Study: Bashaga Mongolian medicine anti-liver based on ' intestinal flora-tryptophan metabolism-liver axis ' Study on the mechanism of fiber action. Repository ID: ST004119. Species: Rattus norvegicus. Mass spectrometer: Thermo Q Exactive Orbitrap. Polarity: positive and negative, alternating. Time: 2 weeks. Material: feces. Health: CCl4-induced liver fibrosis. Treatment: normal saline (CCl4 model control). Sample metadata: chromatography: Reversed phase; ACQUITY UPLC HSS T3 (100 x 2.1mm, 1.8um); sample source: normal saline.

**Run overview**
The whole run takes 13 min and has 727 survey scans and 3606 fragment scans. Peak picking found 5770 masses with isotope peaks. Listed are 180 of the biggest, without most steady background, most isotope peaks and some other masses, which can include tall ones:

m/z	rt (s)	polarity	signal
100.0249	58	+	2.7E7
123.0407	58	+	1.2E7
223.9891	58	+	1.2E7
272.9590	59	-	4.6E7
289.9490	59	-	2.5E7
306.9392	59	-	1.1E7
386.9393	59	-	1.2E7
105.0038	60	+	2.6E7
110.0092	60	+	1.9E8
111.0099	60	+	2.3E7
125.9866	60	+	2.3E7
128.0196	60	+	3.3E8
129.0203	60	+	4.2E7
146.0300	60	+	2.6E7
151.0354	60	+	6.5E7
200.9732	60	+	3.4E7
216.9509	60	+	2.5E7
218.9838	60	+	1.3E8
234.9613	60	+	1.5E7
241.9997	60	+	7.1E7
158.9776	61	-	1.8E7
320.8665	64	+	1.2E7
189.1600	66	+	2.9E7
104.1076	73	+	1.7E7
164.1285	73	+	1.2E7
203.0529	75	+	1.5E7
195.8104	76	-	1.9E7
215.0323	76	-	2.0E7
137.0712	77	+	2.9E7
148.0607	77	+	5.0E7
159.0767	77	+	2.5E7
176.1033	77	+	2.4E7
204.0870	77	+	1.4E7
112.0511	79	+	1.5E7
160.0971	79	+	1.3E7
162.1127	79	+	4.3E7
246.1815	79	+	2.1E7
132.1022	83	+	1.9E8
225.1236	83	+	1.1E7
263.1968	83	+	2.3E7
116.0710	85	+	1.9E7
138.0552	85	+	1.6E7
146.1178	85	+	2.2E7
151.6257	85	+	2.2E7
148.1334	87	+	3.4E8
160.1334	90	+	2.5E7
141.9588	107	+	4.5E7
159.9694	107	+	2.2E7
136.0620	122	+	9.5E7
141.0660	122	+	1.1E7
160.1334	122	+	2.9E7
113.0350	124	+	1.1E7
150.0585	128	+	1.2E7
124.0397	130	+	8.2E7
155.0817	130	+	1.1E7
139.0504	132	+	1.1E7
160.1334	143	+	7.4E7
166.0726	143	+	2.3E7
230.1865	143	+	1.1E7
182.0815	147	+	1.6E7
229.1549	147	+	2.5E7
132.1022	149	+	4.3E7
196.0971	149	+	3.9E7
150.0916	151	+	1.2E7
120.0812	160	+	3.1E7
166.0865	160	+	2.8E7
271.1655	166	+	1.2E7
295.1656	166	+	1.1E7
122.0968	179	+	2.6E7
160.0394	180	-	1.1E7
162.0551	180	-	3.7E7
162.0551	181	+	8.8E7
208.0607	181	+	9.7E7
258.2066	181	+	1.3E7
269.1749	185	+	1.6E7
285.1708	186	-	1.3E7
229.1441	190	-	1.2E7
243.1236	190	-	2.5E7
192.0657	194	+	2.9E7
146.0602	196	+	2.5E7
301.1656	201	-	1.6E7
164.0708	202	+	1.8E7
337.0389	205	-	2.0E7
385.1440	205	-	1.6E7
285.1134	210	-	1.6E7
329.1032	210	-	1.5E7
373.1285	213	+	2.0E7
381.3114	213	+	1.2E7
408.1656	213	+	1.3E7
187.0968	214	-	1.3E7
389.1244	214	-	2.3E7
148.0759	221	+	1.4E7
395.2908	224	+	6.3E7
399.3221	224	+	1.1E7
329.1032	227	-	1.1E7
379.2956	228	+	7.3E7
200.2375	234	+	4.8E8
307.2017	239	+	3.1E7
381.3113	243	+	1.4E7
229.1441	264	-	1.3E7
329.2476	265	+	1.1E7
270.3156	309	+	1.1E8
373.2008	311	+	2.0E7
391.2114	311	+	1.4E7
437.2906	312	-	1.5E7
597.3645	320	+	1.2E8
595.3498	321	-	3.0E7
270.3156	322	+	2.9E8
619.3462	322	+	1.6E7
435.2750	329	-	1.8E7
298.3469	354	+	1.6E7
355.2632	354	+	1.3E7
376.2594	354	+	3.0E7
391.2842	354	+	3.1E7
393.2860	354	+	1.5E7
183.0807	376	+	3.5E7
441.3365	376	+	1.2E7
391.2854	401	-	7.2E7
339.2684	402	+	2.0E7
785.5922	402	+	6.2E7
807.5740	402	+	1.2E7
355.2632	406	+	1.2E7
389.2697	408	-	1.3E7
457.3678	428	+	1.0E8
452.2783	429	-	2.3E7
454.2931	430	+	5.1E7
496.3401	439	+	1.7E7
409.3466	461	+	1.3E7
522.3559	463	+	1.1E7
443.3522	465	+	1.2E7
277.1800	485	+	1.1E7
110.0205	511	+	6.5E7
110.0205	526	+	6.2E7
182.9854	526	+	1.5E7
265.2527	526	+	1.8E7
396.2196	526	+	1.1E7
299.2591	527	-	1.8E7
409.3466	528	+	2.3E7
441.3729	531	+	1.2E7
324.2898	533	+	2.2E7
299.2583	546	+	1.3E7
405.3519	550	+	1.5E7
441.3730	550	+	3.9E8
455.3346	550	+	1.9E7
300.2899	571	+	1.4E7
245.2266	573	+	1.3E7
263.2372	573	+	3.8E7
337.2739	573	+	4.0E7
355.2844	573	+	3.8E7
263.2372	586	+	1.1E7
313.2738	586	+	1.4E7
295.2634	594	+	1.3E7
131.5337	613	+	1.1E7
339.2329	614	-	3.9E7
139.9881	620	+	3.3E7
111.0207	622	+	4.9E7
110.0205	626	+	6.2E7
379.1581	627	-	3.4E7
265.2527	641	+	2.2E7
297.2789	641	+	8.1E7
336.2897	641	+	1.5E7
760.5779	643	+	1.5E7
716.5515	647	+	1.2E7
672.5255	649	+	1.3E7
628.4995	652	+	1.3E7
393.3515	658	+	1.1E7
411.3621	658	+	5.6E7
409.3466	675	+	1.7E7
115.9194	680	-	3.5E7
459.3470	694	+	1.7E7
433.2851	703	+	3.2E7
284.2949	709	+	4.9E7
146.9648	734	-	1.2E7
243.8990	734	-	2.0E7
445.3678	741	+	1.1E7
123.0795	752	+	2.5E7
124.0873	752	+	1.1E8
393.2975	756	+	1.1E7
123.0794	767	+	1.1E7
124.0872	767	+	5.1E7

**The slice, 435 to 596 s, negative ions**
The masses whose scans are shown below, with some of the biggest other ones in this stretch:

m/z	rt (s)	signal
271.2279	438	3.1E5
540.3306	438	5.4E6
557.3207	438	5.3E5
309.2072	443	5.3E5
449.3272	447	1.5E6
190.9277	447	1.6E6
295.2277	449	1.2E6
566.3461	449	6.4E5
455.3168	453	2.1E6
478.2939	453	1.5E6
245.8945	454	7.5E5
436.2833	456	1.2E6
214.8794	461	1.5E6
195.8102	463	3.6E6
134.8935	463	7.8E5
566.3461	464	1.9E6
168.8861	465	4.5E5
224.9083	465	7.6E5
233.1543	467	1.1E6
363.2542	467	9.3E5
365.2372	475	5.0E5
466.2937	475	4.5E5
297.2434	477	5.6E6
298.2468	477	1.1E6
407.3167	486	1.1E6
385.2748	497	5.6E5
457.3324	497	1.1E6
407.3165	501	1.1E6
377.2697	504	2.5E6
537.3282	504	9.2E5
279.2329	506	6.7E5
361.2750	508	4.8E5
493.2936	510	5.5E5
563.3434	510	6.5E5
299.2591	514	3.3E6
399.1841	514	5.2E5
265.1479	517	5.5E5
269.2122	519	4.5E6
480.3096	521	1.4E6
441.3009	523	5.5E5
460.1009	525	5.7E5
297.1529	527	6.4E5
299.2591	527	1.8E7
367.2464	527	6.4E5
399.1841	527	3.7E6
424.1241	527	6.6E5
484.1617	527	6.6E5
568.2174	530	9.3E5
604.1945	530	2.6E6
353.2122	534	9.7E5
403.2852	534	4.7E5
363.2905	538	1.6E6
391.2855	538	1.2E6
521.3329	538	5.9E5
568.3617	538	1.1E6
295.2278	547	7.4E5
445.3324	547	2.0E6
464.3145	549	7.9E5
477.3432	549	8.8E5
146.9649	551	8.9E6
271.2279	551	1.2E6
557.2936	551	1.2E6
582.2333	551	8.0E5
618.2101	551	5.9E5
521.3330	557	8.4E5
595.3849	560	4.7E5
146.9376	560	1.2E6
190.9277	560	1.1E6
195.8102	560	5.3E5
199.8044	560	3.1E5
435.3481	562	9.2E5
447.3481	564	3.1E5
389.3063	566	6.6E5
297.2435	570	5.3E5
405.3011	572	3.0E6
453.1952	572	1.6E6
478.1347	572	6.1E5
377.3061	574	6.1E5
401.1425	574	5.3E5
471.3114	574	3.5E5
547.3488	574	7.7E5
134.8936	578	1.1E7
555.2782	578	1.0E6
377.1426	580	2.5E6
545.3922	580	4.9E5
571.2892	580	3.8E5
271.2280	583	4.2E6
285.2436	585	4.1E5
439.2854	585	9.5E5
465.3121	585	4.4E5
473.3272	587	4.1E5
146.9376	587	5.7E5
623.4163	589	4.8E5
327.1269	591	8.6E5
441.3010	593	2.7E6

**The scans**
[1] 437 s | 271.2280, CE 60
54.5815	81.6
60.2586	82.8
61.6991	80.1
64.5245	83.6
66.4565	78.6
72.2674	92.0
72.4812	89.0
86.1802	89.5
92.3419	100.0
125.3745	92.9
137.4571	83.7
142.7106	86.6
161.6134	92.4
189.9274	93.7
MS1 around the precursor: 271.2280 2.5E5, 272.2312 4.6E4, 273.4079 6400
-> Best ion formula, uncertain: C16H31O3-. This scan alone may not settle the call. Much of the strong signal is not assigned to this ion.

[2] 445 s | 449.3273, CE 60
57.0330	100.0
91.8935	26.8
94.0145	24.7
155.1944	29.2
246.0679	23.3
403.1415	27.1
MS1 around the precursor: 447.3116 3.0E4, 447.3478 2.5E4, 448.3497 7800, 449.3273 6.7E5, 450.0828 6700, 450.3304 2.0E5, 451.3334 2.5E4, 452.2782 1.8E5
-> Best ion formula, uncertain: C27H45O5-. This scan alone may not settle the call. Much of the strong signal is not assigned to this ion.

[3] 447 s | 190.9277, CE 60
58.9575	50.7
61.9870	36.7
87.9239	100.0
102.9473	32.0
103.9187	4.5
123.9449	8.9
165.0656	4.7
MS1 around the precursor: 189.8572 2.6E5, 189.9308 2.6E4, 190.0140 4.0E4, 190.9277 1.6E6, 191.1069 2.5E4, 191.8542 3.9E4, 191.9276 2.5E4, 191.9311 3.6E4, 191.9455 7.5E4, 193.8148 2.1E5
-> Likely inorganic or metal-containing ion. (p = 0.80)

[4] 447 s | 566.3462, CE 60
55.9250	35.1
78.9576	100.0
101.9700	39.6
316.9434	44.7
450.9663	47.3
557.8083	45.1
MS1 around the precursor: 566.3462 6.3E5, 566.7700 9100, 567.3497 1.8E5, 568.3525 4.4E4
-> Best ion formula, uncertain: C27H53NO9P-. This scan alone may not settle the call. Much of the strong signal is not assigned to this ion.

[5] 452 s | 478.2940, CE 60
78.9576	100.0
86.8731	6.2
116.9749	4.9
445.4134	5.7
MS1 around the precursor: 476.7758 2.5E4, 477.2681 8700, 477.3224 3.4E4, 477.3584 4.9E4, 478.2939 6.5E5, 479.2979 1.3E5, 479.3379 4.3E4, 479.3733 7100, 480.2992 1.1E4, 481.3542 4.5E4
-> The ion is C23H45NO7P-. Much of the strong signal is not assigned to this ion.

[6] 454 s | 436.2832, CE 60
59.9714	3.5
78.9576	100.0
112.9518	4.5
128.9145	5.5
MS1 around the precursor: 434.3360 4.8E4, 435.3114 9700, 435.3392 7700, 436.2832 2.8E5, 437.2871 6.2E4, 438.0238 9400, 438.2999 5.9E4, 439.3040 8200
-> Best ion formula, uncertain: C21H43NO6P-.

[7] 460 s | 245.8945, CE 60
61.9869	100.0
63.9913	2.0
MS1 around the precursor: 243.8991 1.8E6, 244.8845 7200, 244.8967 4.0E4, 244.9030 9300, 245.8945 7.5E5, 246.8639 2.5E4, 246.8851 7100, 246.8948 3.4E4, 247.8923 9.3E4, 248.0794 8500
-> Likely inorganic or metal-containing ion. (p = 0.65)

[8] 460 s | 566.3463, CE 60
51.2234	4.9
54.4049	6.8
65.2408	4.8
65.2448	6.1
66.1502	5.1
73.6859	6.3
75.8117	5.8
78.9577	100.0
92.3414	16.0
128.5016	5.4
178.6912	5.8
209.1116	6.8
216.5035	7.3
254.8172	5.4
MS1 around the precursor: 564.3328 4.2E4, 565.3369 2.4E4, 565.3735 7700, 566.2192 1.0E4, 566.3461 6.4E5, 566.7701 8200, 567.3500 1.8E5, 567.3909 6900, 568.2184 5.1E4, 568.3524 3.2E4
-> The ion is C27H53NO9P-.

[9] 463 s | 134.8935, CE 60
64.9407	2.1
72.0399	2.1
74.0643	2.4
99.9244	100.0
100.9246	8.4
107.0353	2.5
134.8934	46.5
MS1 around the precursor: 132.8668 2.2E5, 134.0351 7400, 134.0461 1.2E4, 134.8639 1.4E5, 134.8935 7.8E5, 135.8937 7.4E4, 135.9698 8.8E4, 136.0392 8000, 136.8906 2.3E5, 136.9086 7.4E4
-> Likely inorganic or metal-containing ion. This scan alone may not settle the call. (p = 0.78)

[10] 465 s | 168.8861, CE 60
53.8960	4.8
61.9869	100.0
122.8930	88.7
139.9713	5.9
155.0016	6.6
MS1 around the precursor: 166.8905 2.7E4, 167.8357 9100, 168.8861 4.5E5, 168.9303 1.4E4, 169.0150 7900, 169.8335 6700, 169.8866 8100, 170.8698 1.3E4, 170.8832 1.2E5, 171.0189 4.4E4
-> Likely inorganic or metal-containing ion. (p = 0.65)

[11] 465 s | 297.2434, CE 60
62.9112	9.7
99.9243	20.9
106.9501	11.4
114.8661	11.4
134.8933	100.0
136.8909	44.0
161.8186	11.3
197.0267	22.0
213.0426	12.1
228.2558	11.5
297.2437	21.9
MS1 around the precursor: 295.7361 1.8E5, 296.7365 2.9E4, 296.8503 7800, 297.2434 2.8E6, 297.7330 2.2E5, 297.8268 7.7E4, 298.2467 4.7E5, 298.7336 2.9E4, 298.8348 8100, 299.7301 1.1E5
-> Best ion formula, uncertain: C18H33O3-. Another ion of the same compound would help confirm this. Much of the strong signal is not assigned to this ion.

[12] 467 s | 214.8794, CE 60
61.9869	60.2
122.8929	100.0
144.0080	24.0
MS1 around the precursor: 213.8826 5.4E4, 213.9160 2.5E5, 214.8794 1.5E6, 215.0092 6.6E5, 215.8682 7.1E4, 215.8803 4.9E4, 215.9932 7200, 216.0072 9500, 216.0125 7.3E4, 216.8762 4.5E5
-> Likely inorganic or metal-containing ion. This scan alone may not settle the call. (p = 0.76)

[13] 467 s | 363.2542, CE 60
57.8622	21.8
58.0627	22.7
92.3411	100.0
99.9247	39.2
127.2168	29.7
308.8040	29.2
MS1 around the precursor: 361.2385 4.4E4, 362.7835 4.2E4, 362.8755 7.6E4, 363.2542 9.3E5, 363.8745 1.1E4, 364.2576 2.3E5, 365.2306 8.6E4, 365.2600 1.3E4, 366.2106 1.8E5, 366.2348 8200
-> Best ion formula, uncertain: C22H35O4-. Much of the strong signal is not assigned to this ion.

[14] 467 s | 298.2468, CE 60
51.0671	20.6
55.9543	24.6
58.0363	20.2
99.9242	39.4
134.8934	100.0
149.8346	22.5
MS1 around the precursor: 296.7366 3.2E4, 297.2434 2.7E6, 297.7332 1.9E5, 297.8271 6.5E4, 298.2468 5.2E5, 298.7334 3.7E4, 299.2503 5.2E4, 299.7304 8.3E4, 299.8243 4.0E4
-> Likely inorganic or metal-containing ion. This scan alone may not settle the call. (p = 0.78)

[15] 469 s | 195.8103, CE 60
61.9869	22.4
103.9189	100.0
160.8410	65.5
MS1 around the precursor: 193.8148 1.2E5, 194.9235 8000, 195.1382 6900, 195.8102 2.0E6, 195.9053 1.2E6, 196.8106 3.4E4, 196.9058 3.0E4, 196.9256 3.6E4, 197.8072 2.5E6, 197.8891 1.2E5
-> Likely inorganic or metal-containing ion. This scan alone may not settle the call. (p = 0.78)

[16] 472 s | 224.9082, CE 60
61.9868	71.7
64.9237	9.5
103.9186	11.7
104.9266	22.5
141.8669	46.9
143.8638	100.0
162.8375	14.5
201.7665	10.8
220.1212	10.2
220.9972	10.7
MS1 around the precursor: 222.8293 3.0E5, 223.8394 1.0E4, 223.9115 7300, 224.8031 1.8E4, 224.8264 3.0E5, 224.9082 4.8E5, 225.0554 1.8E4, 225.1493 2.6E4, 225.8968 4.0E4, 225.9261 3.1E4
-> Likely inorganic or metal-containing ion. (p = 0.80)

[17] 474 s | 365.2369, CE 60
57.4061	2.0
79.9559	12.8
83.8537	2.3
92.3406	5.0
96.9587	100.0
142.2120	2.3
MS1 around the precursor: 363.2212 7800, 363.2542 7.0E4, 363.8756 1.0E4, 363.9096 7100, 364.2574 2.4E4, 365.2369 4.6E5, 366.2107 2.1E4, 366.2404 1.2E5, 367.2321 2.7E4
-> The ion is C18H37O5S-.

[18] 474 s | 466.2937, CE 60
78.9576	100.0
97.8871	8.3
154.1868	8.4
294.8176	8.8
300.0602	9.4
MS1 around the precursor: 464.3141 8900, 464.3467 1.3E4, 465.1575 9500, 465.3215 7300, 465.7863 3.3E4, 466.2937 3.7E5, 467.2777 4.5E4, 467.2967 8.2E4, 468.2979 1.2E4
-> Best ion formula, uncertain: C22H45NO7P-.

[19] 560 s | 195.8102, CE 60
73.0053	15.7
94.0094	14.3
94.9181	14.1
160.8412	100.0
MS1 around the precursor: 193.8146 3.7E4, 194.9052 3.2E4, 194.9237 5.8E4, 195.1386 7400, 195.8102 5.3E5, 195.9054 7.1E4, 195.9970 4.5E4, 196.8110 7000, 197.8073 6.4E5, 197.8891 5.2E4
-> Likely inorganic or metal-containing ion. (p = 0.65)

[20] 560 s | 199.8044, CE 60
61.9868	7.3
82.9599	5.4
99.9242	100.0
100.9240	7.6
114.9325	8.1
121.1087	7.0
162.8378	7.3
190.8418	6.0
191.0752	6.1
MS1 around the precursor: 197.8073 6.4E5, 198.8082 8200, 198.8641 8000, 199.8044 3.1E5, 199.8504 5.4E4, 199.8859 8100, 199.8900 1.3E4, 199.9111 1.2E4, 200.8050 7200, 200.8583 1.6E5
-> Likely inorganic or metal-containing ion. (p = 0.80)

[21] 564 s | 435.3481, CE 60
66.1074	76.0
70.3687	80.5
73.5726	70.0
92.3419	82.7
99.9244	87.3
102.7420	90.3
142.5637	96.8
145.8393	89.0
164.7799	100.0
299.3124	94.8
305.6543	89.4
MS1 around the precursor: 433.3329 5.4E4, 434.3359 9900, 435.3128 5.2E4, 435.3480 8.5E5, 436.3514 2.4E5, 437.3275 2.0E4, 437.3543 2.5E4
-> Best ion formula, uncertain: C27H47O4-. This scan alone may not settle the call. Much of the strong signal is not assigned to this ion.

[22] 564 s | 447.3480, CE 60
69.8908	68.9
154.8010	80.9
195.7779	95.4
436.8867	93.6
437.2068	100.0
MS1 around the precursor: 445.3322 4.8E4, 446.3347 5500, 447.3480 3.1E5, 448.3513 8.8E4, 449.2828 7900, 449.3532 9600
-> Best ion formula, uncertain: C28H47O4-. Much of the strong signal is not assigned to this ion.

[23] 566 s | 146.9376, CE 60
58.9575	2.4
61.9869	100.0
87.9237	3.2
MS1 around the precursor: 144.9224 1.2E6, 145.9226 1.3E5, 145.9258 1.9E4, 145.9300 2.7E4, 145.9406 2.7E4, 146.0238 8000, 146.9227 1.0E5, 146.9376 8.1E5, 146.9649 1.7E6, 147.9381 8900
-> Likely inorganic or metal-containing ion. (p = 0.80) The spectrum may be mixed.

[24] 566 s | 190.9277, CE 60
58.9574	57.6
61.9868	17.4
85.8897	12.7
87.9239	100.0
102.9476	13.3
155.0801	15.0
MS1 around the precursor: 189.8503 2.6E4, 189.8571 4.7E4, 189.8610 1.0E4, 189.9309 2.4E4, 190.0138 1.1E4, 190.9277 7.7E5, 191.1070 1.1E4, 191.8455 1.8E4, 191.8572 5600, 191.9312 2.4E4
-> Likely inorganic or metal-containing ion. (p = 0.80)

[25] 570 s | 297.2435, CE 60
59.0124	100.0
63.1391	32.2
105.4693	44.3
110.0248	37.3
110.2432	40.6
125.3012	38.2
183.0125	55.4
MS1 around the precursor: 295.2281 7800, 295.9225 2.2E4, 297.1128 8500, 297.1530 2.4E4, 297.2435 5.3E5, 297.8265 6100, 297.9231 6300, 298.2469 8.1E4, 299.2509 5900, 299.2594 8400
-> The ion is C18H33O3-. Much of the strong signal is not assigned to this ion.

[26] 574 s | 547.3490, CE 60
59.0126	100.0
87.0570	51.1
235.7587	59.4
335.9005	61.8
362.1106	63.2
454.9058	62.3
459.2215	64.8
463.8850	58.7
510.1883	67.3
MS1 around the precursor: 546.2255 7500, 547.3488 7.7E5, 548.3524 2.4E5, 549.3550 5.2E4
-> Best ion formula, uncertain: C28H51O10-. This scan alone may not settle the call. Much of the strong signal is not assigned to this ion.

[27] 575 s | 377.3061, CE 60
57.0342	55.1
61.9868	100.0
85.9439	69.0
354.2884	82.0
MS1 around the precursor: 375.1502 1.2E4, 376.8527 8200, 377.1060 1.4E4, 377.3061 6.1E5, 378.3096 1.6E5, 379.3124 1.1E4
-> Best ion formula, uncertain: C24H41O3-. Much of the strong signal is not assigned to this ion.

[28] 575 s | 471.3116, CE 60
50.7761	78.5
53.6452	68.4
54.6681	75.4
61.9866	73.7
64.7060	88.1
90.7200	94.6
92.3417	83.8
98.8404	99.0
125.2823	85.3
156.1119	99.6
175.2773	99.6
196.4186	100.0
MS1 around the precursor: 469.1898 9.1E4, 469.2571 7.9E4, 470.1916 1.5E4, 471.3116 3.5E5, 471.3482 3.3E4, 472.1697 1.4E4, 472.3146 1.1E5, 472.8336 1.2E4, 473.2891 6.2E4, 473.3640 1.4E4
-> Best ion formula, uncertain: C29H43O5-. This scan alone may not settle the call. Much of the strong signal is not assigned to this ion.

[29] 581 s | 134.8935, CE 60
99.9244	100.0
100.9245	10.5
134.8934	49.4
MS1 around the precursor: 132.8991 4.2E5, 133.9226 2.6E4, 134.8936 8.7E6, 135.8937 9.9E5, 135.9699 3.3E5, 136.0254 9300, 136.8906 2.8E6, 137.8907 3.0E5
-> Likely inorganic or metal-containing ion. This scan alone may not settle the call. (p = 0.78)

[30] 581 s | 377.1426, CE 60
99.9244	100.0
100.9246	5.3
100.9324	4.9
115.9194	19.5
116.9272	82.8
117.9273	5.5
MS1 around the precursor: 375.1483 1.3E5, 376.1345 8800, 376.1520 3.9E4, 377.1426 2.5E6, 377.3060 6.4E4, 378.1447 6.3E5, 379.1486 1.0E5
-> Reads as iron adduct ion (FeC16H32NO3Cl-). (p = 0.59)

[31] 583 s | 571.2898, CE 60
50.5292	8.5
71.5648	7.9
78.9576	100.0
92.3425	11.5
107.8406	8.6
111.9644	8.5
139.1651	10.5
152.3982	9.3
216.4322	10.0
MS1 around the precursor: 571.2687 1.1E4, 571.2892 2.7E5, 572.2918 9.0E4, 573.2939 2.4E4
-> Best ion formula, uncertain: C25H48O12P-. This scan alone may not settle the call.

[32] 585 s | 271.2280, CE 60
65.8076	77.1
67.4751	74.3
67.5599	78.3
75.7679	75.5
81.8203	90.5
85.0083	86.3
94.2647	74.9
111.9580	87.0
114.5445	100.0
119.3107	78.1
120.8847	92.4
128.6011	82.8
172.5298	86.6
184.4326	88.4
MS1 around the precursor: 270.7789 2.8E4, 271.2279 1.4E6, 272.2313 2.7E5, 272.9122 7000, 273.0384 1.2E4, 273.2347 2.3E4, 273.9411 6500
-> Best ion formula, uncertain: C16H31O3-. Much of the strong signal is not assigned to this ion.

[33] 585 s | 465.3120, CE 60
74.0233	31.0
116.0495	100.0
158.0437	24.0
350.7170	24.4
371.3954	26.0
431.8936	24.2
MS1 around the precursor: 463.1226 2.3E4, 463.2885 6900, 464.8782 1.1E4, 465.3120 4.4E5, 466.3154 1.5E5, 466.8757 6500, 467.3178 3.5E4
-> Best ion formula, uncertain: C29H41N2O3-. This scan alone may not settle the call.

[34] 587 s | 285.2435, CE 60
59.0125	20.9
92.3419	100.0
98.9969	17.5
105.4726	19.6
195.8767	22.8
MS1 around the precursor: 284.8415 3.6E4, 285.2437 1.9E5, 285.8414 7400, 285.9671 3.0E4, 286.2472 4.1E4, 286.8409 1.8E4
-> Best ion formula, uncertain: C17H33O3-. Much of the strong signal is not assigned to this ion.

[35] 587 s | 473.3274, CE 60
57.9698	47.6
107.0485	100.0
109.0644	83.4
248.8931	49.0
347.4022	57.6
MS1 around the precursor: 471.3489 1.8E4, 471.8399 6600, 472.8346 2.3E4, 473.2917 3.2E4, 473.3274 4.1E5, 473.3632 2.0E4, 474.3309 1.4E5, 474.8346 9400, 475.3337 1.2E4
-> Best ion formula, uncertain: C29H45O5-. Much of the strong signal is not assigned to this ion.

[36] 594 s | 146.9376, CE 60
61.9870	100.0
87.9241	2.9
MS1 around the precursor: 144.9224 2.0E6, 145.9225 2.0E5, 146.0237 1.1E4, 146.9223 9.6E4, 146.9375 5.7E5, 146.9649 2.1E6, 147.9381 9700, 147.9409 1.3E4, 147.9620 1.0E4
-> Likely inorganic or metal-containing ion. (p = 0.80) The spectrum may be mixed.

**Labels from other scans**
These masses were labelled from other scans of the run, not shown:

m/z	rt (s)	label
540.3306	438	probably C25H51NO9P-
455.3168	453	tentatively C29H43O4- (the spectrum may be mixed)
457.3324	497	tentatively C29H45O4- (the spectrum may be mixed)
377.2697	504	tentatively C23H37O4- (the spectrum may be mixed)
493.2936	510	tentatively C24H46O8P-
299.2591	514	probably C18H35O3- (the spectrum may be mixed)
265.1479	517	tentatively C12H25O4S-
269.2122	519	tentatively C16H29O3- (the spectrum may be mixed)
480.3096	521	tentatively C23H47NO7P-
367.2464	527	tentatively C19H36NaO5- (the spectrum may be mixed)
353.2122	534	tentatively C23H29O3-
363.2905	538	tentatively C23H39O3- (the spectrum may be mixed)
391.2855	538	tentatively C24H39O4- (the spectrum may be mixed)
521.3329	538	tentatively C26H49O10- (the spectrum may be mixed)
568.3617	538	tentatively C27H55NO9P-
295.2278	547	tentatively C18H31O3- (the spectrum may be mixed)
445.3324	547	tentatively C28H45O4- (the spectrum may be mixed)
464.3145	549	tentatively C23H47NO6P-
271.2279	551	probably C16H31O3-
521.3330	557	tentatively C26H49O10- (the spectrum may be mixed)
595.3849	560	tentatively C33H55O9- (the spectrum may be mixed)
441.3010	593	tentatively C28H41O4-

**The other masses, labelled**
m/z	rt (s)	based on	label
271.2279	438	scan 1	tentatively C16H31O3- (the spectrum may be mixed)
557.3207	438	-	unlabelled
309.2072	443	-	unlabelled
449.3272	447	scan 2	tentatively C27H45O5- (the spectrum may be mixed)
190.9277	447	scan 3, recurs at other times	probably an inorganic or metal-containing ion (perhaps background, or a peak's tail)
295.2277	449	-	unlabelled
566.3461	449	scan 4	tentatively C27H53NO9P- (the spectrum may be mixed)
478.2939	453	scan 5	probably C23H45NO7P- (the spectrum may be mixed)
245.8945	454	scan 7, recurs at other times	probably an inorganic or metal-containing ion (perhaps background, or a peak's tail)
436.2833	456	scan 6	tentatively C21H43NO6P-
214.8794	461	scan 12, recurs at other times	probably an inorganic or metal-containing ion (perhaps background, or a peak's tail)
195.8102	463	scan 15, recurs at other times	probably an inorganic or metal-containing ion (perhaps background, or a peak's tail)
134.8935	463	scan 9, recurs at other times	probably an inorganic or metal-containing ion (perhaps background, or a peak's tail)
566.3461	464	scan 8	probably C27H53NO9P-
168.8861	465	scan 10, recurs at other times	probably an inorganic or metal-containing ion (perhaps background, or a peak's tail)
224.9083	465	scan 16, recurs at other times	probably an inorganic or metal-containing ion (perhaps background, or a peak's tail)
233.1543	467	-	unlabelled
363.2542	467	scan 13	tentatively C22H35O4- (the spectrum may be mixed)
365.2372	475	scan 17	probably C18H37O5S-
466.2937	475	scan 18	tentatively C22H45NO7P-
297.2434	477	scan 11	tentatively C18H33O3- (the spectrum may be mixed)
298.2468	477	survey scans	probably an isotope peak of 297.2434
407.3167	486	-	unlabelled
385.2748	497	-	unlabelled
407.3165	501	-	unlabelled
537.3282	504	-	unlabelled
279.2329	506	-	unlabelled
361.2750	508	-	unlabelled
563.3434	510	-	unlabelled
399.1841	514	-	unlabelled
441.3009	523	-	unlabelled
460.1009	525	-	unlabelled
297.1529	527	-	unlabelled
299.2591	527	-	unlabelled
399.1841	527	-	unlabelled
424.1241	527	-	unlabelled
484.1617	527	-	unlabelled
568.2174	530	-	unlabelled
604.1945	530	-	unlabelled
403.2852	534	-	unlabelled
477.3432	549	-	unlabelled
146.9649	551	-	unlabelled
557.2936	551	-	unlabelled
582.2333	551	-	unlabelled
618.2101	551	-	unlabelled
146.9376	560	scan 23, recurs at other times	probably an inorganic or metal-containing ion (perhaps background, or a peak's tail)
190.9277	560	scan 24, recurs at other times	probably an inorganic or metal-containing ion (perhaps background, or a peak's tail)
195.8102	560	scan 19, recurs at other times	probably an inorganic or metal-containing ion (perhaps background, or a peak's tail)
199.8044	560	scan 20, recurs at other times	probably an inorganic or metal-containing ion (perhaps background, or a peak's tail)
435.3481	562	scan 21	tentatively C27H47O4- (the spectrum may be mixed)
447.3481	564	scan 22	tentatively C28H47O4- (the spectrum may be mixed)
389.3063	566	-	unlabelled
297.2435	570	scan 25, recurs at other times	probably C18H33O3- (the spectrum may be mixed) (perhaps background, or a peak's tail)
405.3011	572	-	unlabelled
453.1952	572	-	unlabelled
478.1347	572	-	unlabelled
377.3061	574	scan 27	tentatively C24H41O3- (the spectrum may be mixed)
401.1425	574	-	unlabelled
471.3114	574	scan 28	tentatively C29H43O5- (the spectrum may be mixed)
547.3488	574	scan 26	tentatively C28H51O10- (the spectrum may be mixed)
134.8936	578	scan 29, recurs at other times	probably an inorganic or metal-containing ion (perhaps background, or a peak's tail)
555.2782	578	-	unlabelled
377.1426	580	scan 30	probably an iron adduct ion
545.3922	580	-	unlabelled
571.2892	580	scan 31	tentatively C25H48O12P-
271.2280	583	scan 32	tentatively C16H31O3- (the spectrum may be mixed)
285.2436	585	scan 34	tentatively C17H33O3- (the spectrum may be mixed)
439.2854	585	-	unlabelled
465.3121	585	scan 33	tentatively C29H41N2O3-
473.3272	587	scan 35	tentatively C29H45O5- (the spectrum may be mixed)
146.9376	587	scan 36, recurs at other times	probably an inorganic or metal-containing ion (perhaps background, or a peak's tail)
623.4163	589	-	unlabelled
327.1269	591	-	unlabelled